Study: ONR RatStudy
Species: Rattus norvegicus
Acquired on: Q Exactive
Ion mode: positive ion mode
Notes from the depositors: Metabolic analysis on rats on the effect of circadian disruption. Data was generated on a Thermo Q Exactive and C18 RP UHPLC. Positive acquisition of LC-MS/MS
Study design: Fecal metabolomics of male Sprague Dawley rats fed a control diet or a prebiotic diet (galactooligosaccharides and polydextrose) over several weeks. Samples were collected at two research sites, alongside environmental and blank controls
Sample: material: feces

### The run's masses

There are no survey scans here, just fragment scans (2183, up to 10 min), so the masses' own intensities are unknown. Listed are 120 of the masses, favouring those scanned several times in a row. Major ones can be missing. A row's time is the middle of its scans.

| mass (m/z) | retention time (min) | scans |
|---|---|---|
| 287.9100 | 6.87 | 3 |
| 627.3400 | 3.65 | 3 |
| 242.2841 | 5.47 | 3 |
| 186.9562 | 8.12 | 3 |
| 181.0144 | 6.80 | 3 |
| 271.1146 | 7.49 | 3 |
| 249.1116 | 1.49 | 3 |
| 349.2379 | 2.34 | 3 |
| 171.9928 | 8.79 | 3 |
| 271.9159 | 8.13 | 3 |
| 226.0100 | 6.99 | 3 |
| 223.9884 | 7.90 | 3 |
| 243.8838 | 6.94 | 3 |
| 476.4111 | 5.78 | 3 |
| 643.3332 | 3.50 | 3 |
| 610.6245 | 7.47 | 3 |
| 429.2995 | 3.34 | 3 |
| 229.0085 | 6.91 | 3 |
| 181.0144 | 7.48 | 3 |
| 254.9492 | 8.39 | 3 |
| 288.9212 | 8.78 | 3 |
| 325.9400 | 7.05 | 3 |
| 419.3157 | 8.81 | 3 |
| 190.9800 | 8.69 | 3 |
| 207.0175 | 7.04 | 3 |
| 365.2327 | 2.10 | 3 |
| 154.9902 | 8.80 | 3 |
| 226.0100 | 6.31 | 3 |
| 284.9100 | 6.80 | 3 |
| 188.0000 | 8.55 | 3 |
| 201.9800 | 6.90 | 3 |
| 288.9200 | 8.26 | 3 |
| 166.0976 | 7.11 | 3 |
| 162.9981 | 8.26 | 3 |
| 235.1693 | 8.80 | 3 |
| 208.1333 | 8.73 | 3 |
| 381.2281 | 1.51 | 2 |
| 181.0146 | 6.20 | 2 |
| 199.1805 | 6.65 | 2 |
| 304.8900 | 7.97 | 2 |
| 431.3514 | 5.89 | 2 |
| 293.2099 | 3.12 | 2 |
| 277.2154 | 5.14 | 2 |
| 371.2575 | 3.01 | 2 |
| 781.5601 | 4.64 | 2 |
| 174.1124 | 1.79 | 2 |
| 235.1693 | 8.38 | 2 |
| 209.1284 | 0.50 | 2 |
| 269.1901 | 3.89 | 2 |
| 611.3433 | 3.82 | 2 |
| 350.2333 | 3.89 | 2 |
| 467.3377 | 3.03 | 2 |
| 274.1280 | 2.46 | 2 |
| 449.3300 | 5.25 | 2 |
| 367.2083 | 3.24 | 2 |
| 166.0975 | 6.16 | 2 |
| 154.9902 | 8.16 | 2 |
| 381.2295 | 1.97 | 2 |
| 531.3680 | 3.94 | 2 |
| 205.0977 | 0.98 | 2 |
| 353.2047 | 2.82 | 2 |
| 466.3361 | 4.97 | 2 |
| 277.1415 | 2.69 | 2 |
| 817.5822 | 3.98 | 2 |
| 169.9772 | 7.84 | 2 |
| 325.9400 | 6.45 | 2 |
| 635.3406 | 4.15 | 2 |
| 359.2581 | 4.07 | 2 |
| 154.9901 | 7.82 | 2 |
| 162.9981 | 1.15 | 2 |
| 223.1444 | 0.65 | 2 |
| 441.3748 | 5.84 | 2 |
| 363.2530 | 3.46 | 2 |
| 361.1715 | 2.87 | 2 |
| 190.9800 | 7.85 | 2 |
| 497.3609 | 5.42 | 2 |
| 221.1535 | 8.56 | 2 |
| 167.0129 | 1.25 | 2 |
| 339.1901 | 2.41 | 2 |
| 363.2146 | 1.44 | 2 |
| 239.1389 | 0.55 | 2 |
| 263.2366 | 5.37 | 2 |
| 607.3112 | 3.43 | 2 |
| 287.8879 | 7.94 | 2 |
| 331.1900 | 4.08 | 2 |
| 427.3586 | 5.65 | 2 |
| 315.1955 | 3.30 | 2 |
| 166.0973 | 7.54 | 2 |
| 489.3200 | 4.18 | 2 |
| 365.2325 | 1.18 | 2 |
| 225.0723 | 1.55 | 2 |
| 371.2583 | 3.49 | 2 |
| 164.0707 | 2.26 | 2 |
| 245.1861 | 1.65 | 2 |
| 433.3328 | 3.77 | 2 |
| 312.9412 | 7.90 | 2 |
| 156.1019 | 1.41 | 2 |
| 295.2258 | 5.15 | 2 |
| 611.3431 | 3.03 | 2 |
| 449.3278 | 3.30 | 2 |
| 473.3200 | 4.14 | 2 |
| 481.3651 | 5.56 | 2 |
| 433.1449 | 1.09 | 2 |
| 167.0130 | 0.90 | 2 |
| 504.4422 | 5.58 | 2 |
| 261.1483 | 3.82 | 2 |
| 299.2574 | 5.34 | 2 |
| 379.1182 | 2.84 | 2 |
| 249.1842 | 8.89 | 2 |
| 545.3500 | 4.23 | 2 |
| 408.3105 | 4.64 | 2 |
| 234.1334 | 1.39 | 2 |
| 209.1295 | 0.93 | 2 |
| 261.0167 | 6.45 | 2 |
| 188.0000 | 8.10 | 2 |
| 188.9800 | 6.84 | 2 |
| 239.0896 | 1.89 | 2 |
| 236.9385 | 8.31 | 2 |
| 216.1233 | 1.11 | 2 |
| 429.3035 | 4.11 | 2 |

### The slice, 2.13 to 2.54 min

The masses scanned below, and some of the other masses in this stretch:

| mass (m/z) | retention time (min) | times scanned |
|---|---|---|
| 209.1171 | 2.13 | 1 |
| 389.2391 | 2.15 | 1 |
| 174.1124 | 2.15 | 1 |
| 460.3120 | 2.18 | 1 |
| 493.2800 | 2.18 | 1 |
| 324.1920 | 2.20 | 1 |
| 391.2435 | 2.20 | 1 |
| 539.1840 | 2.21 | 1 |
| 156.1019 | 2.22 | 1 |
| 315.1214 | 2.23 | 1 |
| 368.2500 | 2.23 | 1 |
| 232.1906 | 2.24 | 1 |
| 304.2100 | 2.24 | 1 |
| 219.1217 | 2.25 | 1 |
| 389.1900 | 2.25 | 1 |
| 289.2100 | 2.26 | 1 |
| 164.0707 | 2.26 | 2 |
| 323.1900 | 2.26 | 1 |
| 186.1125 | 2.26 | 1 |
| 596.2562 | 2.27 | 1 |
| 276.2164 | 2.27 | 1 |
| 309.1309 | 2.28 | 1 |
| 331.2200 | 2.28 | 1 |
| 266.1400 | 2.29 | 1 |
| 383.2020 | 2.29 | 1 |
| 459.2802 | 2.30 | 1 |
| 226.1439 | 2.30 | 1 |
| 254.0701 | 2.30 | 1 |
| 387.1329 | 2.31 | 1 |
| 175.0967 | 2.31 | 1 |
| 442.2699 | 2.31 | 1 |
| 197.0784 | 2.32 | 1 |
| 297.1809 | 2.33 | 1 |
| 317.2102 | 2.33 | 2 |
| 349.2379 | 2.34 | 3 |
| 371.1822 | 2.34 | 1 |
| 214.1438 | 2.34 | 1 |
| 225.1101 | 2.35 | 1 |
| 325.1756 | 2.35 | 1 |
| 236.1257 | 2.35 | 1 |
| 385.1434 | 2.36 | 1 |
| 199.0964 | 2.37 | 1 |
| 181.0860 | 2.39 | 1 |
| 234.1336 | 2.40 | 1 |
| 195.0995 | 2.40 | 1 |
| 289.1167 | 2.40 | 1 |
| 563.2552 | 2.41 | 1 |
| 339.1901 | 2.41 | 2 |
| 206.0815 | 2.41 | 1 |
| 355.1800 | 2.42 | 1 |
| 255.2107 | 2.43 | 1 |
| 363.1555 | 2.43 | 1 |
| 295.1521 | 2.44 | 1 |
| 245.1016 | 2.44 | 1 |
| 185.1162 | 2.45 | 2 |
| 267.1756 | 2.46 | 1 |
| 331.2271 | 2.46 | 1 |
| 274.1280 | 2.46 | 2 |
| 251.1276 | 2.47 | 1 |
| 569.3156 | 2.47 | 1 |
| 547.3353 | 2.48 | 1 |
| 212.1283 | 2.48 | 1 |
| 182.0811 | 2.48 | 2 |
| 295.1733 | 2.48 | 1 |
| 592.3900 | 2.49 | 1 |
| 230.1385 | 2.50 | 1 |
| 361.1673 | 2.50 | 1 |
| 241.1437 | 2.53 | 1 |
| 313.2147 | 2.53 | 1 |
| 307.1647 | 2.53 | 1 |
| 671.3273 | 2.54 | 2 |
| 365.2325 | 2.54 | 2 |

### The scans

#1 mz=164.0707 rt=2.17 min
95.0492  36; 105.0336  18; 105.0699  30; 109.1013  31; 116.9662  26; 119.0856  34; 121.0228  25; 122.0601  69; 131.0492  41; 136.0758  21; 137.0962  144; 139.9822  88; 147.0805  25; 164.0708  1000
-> Ion C9H10NO2+, likely [M+H]+ of C9H9NO2; structure open.

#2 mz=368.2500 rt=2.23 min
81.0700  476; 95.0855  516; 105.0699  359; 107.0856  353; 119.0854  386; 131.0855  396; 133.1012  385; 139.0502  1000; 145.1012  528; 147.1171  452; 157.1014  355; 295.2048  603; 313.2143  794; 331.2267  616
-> By mass alone: 157.1014 C12H13+, 147.1171 C11H15+, 145.1012 C11H13+, 139.0502 C6H7N2O2+, 131.0855 C10H11+, 119.0854 C9H11+, 107.0856 C8H11+, 105.0699 C8H9+, 95.0855 C7H11+, 81.0700 C6H9+. No confident formula. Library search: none.

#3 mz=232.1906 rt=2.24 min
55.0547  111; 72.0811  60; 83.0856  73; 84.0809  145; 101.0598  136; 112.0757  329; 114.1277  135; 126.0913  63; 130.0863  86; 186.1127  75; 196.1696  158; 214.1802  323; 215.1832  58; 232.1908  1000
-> Ion C12H26NO3+, likely [M+H]+ of C12H25NO3; structure open.
Peak assignments:
55.0547 C4H7+
72.0811 C4H10N+
83.0856 C6H11+
84.0809 C5H10N+
101.0598 C5H9O2+
112.0757 C6H10NO+
114.1277 C7H16N+
126.0913 C7H12NO+
130.0863 C6H12NO2+
196.1696 C12H22NO+ (loss of 2 H2O)
214.1802 C12H24NO2+ (loss of H2O)
232.1908 C12H26NO3+ precursor

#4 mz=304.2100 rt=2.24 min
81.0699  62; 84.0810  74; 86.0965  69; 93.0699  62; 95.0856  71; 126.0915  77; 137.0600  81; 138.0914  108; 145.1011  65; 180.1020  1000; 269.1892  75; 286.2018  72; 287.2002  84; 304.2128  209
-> Tentative composition C15H30NO5+. This scan alone may not settle the call. Some main peaks are unassigned, so the spectrum may be mixed.

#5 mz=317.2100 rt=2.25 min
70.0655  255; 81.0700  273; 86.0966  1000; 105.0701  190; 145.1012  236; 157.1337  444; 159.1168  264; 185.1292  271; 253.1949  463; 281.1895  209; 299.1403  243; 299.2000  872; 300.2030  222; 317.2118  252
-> Losses from the precursor: H2O to 299.2000, 2 H2O to 281.1895, CH2O2 + H2O to 253.1949. By mass alone: 159.1168 C12H15+, 145.1012 C11H13+, 105.0701 C8H9+, 86.0966 C5H12N+, 81.0700 C6H9+, 70.0655 C4H8N+. Possible markers: 86.0966 (leucine or isoleucine immonium), 70.0655 (proline immonium). No confident formula. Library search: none.

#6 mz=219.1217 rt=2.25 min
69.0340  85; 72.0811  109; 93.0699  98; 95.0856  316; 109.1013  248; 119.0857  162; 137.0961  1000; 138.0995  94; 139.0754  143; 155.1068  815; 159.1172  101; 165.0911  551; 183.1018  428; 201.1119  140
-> Ion C10H19O5+, likely [M+H]+ of C10H18O5; structure open.
Peak assignments:
69.0340 C4H5O+
93.0699 C7H9+
95.0856 C7H11+
109.1013 C8H13+
119.0857 C9H11+
137.0961 C9H13O+
139.0754 C8H11O2+
155.1068 C9H15O2+ (loss of CH2O2 + H2O)
165.0911 C10H13O2+ (loss of 3 H2O)
183.1018 C10H15O3+ (loss of 2 H2O)
201.1119 C10H17O4+ (loss of H2O)

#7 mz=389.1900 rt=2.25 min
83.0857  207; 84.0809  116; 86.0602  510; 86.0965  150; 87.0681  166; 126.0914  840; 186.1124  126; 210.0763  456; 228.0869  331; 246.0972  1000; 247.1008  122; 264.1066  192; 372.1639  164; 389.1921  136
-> Losses from the precursor: NH3 to 372.1639, C8H13NO5 to 186.1124. By mass alone: 86.0965 C5H12N+, 86.0602 C4H8NO+, 84.0809 C5H10N+, 83.0857 C6H11+. No confident formula. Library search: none.

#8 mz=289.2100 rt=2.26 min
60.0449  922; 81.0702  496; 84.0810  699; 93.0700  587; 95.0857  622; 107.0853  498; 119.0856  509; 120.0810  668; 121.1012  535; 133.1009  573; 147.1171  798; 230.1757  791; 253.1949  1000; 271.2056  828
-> By mass alone: 84.0810 C5H10N+, 81.0702 C6H9+, 60.0449 C2H6NO+. Possible markers: 84.0810 (lysine or pipecolate immonium). No confident formula. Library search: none.

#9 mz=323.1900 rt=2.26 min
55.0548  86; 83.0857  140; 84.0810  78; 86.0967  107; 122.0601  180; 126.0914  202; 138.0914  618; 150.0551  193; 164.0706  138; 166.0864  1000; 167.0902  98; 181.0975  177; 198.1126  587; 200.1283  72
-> By mass alone: 86.0967 C5H12N+, 84.0810 C5H10N+, 83.0857 C6H11+, 55.0548 C4H7+. No confident formula. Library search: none.

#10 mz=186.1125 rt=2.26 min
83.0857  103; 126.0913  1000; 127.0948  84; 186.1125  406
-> The ion is C9H16NO3+.
Peak assignments:
83.0857 C6H11+
126.0913 C7H12NO+ (loss of C2H4O2)
186.1125 C9H16NO3+ precursor

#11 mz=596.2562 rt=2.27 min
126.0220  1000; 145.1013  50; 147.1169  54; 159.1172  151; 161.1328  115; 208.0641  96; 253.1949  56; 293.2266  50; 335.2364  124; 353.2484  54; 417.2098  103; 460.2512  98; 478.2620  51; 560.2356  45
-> Ion C26H46NO10S2+, likely [M+H]+ of C26H45NO10S2; structure open. Class: Steroids and steroid derivatives.
Peak assignments:
126.0220 C2H8NO3S+
145.1013 C11H13+
147.1169 C11H15+
159.1172 C12H15+
161.1328 C12H17+
208.0641 C7H14NO4S+
253.1949 C19H25+
293.2266 C22H29+
335.2364 C24H31O+
353.2484 C24H33O2+
460.2512 C22H38NO9+
478.2620 C22H40NO10+
560.2356 C26H42NO8S2+ (loss of 2 H2O)

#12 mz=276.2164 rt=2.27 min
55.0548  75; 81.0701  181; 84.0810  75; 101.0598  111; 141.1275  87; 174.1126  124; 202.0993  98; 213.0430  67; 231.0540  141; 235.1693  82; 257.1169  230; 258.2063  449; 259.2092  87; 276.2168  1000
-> Tentative composition C14H30NO4+.
Peak assignments:
55.0548 C4H7+
81.0701 C6H9+
84.0810 C5H10N+
101.0598 C5H9O2+
141.1275 C9H17O+
174.1126 C8H16NO3+
258.2063 C14H28NO3+ (loss of H2O)
276.2168 C14H30NO4+ precursor

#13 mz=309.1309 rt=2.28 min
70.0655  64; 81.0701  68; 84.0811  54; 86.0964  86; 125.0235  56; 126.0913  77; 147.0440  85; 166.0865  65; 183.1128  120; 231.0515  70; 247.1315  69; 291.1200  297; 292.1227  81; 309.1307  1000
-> Losses from the precursor: H2O to 291.1200. By mass alone: 86.0964 C5H12N+, 84.0811 C5H10N+, 81.0701 C6H9+, 70.0655 C4H8N+. Possible markers: 86.0964 (leucine or isoleucine immonium), 84.0811 (lysine or pipecolate immonium), 70.0655 (proline immonium). Tentative formulas, best first: C11H21N2O8+, score 0.09. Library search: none.

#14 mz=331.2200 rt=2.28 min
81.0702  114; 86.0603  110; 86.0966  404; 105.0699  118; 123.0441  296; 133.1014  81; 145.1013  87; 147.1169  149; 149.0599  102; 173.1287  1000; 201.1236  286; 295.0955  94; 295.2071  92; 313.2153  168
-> By mass alone: 147.1169 C11H15+, 145.1013 C11H13+, 105.0699 C8H9+, 86.0966 C5H12N+, 86.0603 C4H8NO+, 81.0702 C6H9+. Possible markers: 86.0966 (leucine or isoleucine immonium). No confident formula. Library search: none.

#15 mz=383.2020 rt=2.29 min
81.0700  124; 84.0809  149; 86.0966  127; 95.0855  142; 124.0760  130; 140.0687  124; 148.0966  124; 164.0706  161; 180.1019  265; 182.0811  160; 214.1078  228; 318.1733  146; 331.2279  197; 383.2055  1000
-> By mass alone: 148.0966 C6H14NO3+, 95.0855 C7H11+, 86.0966 C5H12N+, 84.0809 C5H10N+, 81.0700 C6H9+. Possible markers: 86.0966 (leucine or isoleucine immonium), 84.0809 (lysine or pipecolate immonium). No confident formula. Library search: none.

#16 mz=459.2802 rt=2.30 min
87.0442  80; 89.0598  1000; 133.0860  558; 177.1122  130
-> decaethylene glycol, OCCOCCOCCOCCOCCOCCOCCOCCOCCOCCO; C20H42O11, [M+H]+. No standard was run. Class: Organooxygen compounds.
Peak assignments:
87.0442 C4H7O2+
89.0598 C4H9O2+
177.1122 C8H17O4+
Chance of each structure for C20H42O11 [M+H]+:
0.91 decaethylene glycol, OCCOCCOCCOCCOCCOCCOCCOCCOCCOCCO
0.09 none of these

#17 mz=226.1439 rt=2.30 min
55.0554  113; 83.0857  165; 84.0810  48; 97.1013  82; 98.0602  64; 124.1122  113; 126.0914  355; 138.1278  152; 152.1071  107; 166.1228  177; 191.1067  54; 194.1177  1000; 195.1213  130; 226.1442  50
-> Ion C12H20NO3+, likely [M+H]+ of C12H19NO3; structure open.
Peak assignments:
83.0857 C6H11+
84.0810 C5H10N+
97.1013 C7H13+
98.0602 C5H8NO+
124.1122 C8H14N+
126.0914 C7H12NO+
138.1278 C9H16N+ (loss of C3H4O3)
152.1071 C9H14NO+ (loss of C3H6O2)
166.1228 C10H16NO+ (loss of C2H4O2)
191.1067 C12H15O2+ (loss of H2O + NH3)
194.1177 C11H16NO2+ (loss of CH4O)
226.1442 C12H20NO3+ precursor

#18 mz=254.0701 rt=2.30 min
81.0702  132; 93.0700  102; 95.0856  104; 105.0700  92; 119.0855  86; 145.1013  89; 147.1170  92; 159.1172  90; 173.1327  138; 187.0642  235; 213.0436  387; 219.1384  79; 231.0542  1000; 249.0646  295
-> By mass alone: 119.0855 C9H11+, 105.0700 C8H9+, 95.0856 C7H11+, 93.0700 C7H9+, 81.0702 C6H9+. No confident formula. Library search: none.

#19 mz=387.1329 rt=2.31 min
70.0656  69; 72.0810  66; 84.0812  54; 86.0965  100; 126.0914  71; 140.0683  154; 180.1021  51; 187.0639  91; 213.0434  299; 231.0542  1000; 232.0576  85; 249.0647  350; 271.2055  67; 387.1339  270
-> By mass alone: 86.0965 C5H12N+, 84.0812 C5H10N+, 72.0810 C4H10N+, 70.0656 C4H8N+. No confident formula. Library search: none.

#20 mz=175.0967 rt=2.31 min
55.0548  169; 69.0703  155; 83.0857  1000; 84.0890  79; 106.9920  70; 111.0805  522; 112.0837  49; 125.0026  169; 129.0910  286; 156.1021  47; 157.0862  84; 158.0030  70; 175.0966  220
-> [M+H]+ of C8H14O4. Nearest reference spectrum Suberic acid, O=C(O)CCCCCCC(=O)O; the fit is partial, so an isomer is as likely. Shorthand FA 8:1;O2.
Peak assignments:
55.0548 C4H7+
69.0703 C5H9+
83.0857 C6H11+ (loss of C2H4O4)
111.0805 C7H11O+ (loss of CH2O2 + H2O)
129.0910 C7H13O2+ (loss of CH2O2)
157.0862 C8H13O3+ (loss of H2O)
175.0966 C8H15O4+ precursor

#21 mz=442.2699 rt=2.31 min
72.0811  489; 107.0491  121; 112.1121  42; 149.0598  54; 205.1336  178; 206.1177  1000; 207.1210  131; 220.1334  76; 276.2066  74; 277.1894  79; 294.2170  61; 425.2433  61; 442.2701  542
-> Ion C25H36N3O4+, likely [M+H]+ of C25H35N3O4; structure open. Class: Phenols.
Peak assignments:
72.0811 C4H10N+
107.0491 C7H7O+
112.1121 C7H14N+
149.0598 C9H9O2+
205.1336 C12H17N2O+
206.1177 C12H16NO2+
220.1334 C13H18NO2+
276.2066 C16H26N3O+
277.1894 C16H25N2O2+
294.2170 C16H28N3O2+
425.2433 C25H33N2O4+ (loss of NH3)
442.2701 C25H36N3O4+ precursor
Chance of each structure for C25H35N3O4 [M+H]+:
0.17 NCCCCN(CCCNC(=O)CCc1ccc(O)cc1)C(=O)CCc1ccc(O)cc1 (in silico)
0.03 O=C(CCc1ccc(O)cc1)NCCCCNCCCNC(=O)CCc1ccc(O)cc1 (in silico)
0.80 none of these

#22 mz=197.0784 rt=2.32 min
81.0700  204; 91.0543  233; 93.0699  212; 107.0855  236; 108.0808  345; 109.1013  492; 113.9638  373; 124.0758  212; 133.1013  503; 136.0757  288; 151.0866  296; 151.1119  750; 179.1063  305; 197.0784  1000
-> Elutes with scan 20, and together they fit one molecule, C8H14O4, as [M+H]+ there and [M+Na]+ here. That would make the ion C8H14NaO4+.

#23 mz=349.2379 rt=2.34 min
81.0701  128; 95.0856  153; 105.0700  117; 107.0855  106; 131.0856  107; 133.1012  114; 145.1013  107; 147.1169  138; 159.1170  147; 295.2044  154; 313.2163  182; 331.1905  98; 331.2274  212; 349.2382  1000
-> Tentatively Alfadolone, CC12CC(=O)C3C(CCC4CC(O)CCC43C)C1CCC2C(=O)CO or a related isomer (C21H32O4, [M+H]+).
Peak assignments:
81.0701 C6H9+
95.0856 C7H11+
105.0700 C8H9+
107.0855 C8H11+
131.0856 C10H11+
145.1013 C11H13+
147.1169 C11H15+
159.1170 C12H15+
295.2044 C21H27O+ (loss of 3 H2O)
313.2163 C21H29O2+ (loss of 2 H2O)
331.2274 C21H31O3+ (loss of H2O)
349.2382 C21H33O4+ precursor
Chance of each structure for C21H32O4 [M+H]+:
0.46 Alfadolone, CC12CC(=O)C3C(CCC4CC(O)CCC43C)C1CCC2C(=O)CO
0.20 CC(=O)C1(O)CCC2C3CCC4CC(O)CCC4(C)C3C(=O)CC21C
0.07 CC(=O)C1CCC2C3CCC4CC(O)C(O)CC4(C)C3C(=O)CC12C
0.27 none of these

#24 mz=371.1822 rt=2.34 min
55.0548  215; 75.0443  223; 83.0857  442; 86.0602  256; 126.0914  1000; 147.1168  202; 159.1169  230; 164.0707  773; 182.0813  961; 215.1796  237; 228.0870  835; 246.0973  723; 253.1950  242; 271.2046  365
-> By mass alone: 159.1169 C12H15+, 147.1168 C11H15+, 86.0602 C4H8NO+, 83.0857 C6H11+, 75.0443 C3H7O2+, 55.0548 C4H7+. Tentative formulas, best first: C17H27N2O7+, score 0.12. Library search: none.

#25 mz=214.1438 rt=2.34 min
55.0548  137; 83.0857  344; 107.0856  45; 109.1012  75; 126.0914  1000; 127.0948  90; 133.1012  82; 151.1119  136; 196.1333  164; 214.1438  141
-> The ion is C11H20NO3+.
Peak assignments:
55.0548 C4H7+
83.0857 C6H11+
107.0856 C8H11+
109.1012 C8H13+
126.0914 C7H12NO+ (loss of C4H8O2)
151.1119 C10H15O+ (loss of CH5NO2)
196.1333 C11H18NO2+ (loss of H2O)
214.1438 C11H20NO3+ precursor

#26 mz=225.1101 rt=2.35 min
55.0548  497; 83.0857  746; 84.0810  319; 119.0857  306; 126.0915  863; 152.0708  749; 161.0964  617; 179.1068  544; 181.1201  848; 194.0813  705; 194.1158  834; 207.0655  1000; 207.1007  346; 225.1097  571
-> Losses from the precursor: H2O to 207.1007, CO2 to 181.1201. By mass alone: 84.0810 C5H10N+, 83.0857 C6H11+, 55.0548 C4H7+. Possible markers: 84.0810 (lysine or pipecolate immonium). No confident formula. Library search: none.

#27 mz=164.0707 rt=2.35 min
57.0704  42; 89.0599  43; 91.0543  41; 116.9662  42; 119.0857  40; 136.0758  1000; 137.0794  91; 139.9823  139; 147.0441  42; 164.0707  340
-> The ion is C9H10NO2+.
Peak assignments:
91.0543 C7H7+ (loss of C2H3NO2)
136.0758 C8H10NO+ (loss of CO)
147.0441 C9H7O2+ (loss of NH3)
164.0707 C9H10NO2+ precursor
Chance of each structure for C9H11NO3 [M+H-H2O]+:
0.15 Tyrosine, NC(Cc1ccc(O)cc1)C(=O)O
0.85 none of these

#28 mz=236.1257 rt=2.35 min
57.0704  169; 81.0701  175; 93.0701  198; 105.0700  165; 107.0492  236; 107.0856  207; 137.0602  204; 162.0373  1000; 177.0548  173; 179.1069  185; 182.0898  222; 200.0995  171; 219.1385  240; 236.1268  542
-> The ion is C11H19NNaO3+. This ion alone may not settle the call.
Peak assignments:
57.0704 C4H9+
81.0701 C6H9+
93.0701 C7H9+
105.0700 C8H9+
107.0492 C7H7O+
107.0856 C8H11+
137.0602 C8H9O2+
179.1069 C11H15O2+
236.1268 C11H19NNaO3+ precursor

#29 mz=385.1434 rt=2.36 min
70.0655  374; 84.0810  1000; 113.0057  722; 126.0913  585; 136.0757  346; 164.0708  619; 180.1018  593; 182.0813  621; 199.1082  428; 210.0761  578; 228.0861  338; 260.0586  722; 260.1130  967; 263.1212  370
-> Tentative composition C17H25N2O6S+.
Peak assignments:
70.0655 C4H8N+
84.0810 C5H10N+
113.0057 C5H5OS+
126.0913 C7H12NO+
136.0757 C8H10NO+
164.0708 C9H10NO2+
180.1018 C10H14NO2+
182.0813 C9H12NO3+
199.1082 C9H15N2O3+
210.0761 C10H12NO4+
228.0861 C10H14NO5+
260.0586 C10H14NO5S+
260.1130 C11H18NO6+
263.1212 C14H19N2OS+

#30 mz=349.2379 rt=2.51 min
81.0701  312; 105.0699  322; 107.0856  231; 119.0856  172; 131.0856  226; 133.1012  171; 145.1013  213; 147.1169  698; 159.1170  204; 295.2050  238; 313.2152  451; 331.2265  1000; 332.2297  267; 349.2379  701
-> Tentatively Alfadolone, CC12CC(=O)C3C(CCC4CC(O)CCC43C)C1CCC2C(=O)CO or a related isomer (C21H32O4, [M+H]+).
Peak assignments:
81.0701 C6H9+
105.0699 C8H9+
107.0856 C8H11+
119.0856 C9H11+
131.0856 C10H11+
145.1013 C11H13+
147.1169 C11H15+
159.1170 C12H15+
295.2050 C21H27O+ (loss of 3 H2O)
313.2152 C21H29O2+ (loss of 2 H2O)
331.2265 C21H31O3+ (loss of H2O)
349.2379 C21H33O4+ precursor
Chance of each structure for C21H32O4 [M+H]+:
0.46 Alfadolone, CC12CC(=O)C3C(CCC4CC(O)CCC43C)C1CCC2C(=O)CO
0.20 CC(=O)C1(O)CCC2C3CCC4CC(O)CCC4(C)C3C(=O)CC21C
0.07 CC(=O)C1CCC2C3CCC4CC(O)C(O)CC4(C)C3C(=O)CC12C
0.27 none of these

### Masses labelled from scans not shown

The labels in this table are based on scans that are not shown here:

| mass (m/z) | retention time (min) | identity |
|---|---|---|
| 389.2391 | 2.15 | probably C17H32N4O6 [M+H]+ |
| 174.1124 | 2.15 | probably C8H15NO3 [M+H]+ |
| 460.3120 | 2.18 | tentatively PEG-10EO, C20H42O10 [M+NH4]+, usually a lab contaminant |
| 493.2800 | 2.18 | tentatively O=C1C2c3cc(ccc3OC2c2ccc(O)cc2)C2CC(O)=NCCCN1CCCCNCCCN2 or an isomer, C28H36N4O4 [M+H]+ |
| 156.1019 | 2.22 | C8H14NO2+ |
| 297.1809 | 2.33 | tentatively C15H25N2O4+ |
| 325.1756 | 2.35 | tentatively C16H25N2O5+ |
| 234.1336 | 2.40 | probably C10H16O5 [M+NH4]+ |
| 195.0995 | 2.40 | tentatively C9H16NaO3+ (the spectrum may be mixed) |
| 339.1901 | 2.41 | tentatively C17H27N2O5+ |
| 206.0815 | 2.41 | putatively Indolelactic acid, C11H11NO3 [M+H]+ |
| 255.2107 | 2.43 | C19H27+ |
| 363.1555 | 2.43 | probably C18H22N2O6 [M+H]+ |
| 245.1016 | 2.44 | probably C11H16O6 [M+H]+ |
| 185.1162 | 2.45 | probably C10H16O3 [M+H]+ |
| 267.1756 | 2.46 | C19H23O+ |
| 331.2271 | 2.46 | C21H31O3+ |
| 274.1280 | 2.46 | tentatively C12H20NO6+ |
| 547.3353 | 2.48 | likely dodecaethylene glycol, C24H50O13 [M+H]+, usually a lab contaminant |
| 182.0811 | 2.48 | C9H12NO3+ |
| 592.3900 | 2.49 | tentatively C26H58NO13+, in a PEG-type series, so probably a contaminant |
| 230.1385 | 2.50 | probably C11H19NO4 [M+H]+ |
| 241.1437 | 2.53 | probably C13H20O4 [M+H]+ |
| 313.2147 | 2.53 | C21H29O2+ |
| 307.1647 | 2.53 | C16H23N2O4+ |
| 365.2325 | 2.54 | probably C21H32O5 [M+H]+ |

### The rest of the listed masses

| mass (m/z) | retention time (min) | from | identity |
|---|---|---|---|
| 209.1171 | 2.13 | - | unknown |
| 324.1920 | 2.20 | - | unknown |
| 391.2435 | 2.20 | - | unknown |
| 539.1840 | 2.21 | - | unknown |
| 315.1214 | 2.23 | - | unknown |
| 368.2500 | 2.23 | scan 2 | unknown |
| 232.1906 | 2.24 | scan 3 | probably C12H25NO3 [M+H]+ |
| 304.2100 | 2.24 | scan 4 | tentatively C15H30NO5+ (the spectrum may be mixed) |
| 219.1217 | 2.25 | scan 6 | probably C10H18O5 [M+H]+ |
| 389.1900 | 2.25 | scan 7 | unknown |
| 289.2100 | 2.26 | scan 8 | unknown |
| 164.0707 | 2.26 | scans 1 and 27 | probably C9H9NO2 [M+H]+ |
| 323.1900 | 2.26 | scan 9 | unknown |
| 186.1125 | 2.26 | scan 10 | C9H16NO3+ |
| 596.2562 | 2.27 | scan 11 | probably C26H45NO10S2 [M+H]+ |
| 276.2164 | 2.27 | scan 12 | tentatively C14H30NO4+ |
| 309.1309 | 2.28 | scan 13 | unknown |
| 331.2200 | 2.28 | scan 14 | unknown |
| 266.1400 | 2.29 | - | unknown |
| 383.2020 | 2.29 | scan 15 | unknown |
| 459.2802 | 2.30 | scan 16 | decaethylene glycol, C20H42O11 [M+H]+, usually a lab contaminant |
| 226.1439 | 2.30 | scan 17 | probably C12H19NO3 [M+H]+ |
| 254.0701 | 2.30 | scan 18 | unknown |
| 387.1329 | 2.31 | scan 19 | unknown |
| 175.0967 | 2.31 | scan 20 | tentatively Suberic acid or an isomer, C8H14O4 [M+H]+ |
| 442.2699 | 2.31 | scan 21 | probably C25H35N3O4 [M+H]+ |
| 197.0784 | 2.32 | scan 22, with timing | probably [M+Na]+ of the molecule that gives 175.0967 (tentatively Suberic acid or an isomer) |
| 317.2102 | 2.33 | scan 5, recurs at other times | unknown (perhaps background, or a peak's tail) |
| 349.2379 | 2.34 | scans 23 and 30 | tentatively Alfadolone or an isomer, C21H32O4 [M+H]+ |
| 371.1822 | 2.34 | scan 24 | unknown |
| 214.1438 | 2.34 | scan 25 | C11H20NO3+ |
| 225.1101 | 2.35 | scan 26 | unknown |
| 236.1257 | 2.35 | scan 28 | probably C11H19NNaO3+ |
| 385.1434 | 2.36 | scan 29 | tentatively C17H25N2O6S+ |
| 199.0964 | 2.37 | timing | probably [M+H-H2O]+ of the molecule that gives 234.1336 (C10H16O5) |
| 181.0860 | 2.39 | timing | probably [M+H-2H2O]+ of the molecule that gives 234.1336 (C10H16O5) |
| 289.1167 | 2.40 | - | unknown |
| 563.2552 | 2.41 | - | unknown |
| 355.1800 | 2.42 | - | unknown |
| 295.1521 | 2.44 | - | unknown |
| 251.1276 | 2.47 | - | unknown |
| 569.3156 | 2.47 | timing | probably [M+Na]+ of the molecule that gives 547.3353 (likely dodecaethylene glycol), usually a lab contaminant |
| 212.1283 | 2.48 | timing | probably [M+H-H2O]+ of the molecule that gives 230.1385 (C11H19NO4) |
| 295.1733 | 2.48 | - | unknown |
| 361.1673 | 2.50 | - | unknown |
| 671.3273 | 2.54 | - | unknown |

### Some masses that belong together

- At 2.31 min, 2 masses probably come from one molecule, tentatively Suberic acid or an isomer (C8H14O4): 175.0967 [M+H]+ and 197.0784 [M+Na]+.
- At 2.40 min, 3 masses probably come from one molecule, C10H16O5: 234.1336 [M+NH4]+, 199.0964 [M+H-H2O]+ and 181.0860 [M+H-2H2O]+.
- At 2.48 min, 2 masses probably come from one molecule, likely dodecaethylene glycol (C24H50O13), usually a lab contaminant: 547.3353 [M+H]+ and 569.3156 [M+Na]+.
- At 2.50 min, 2 masses probably come from one molecule, C11H19NO4: 230.1385 [M+H]+ and 212.1283 [M+H-H2O]+.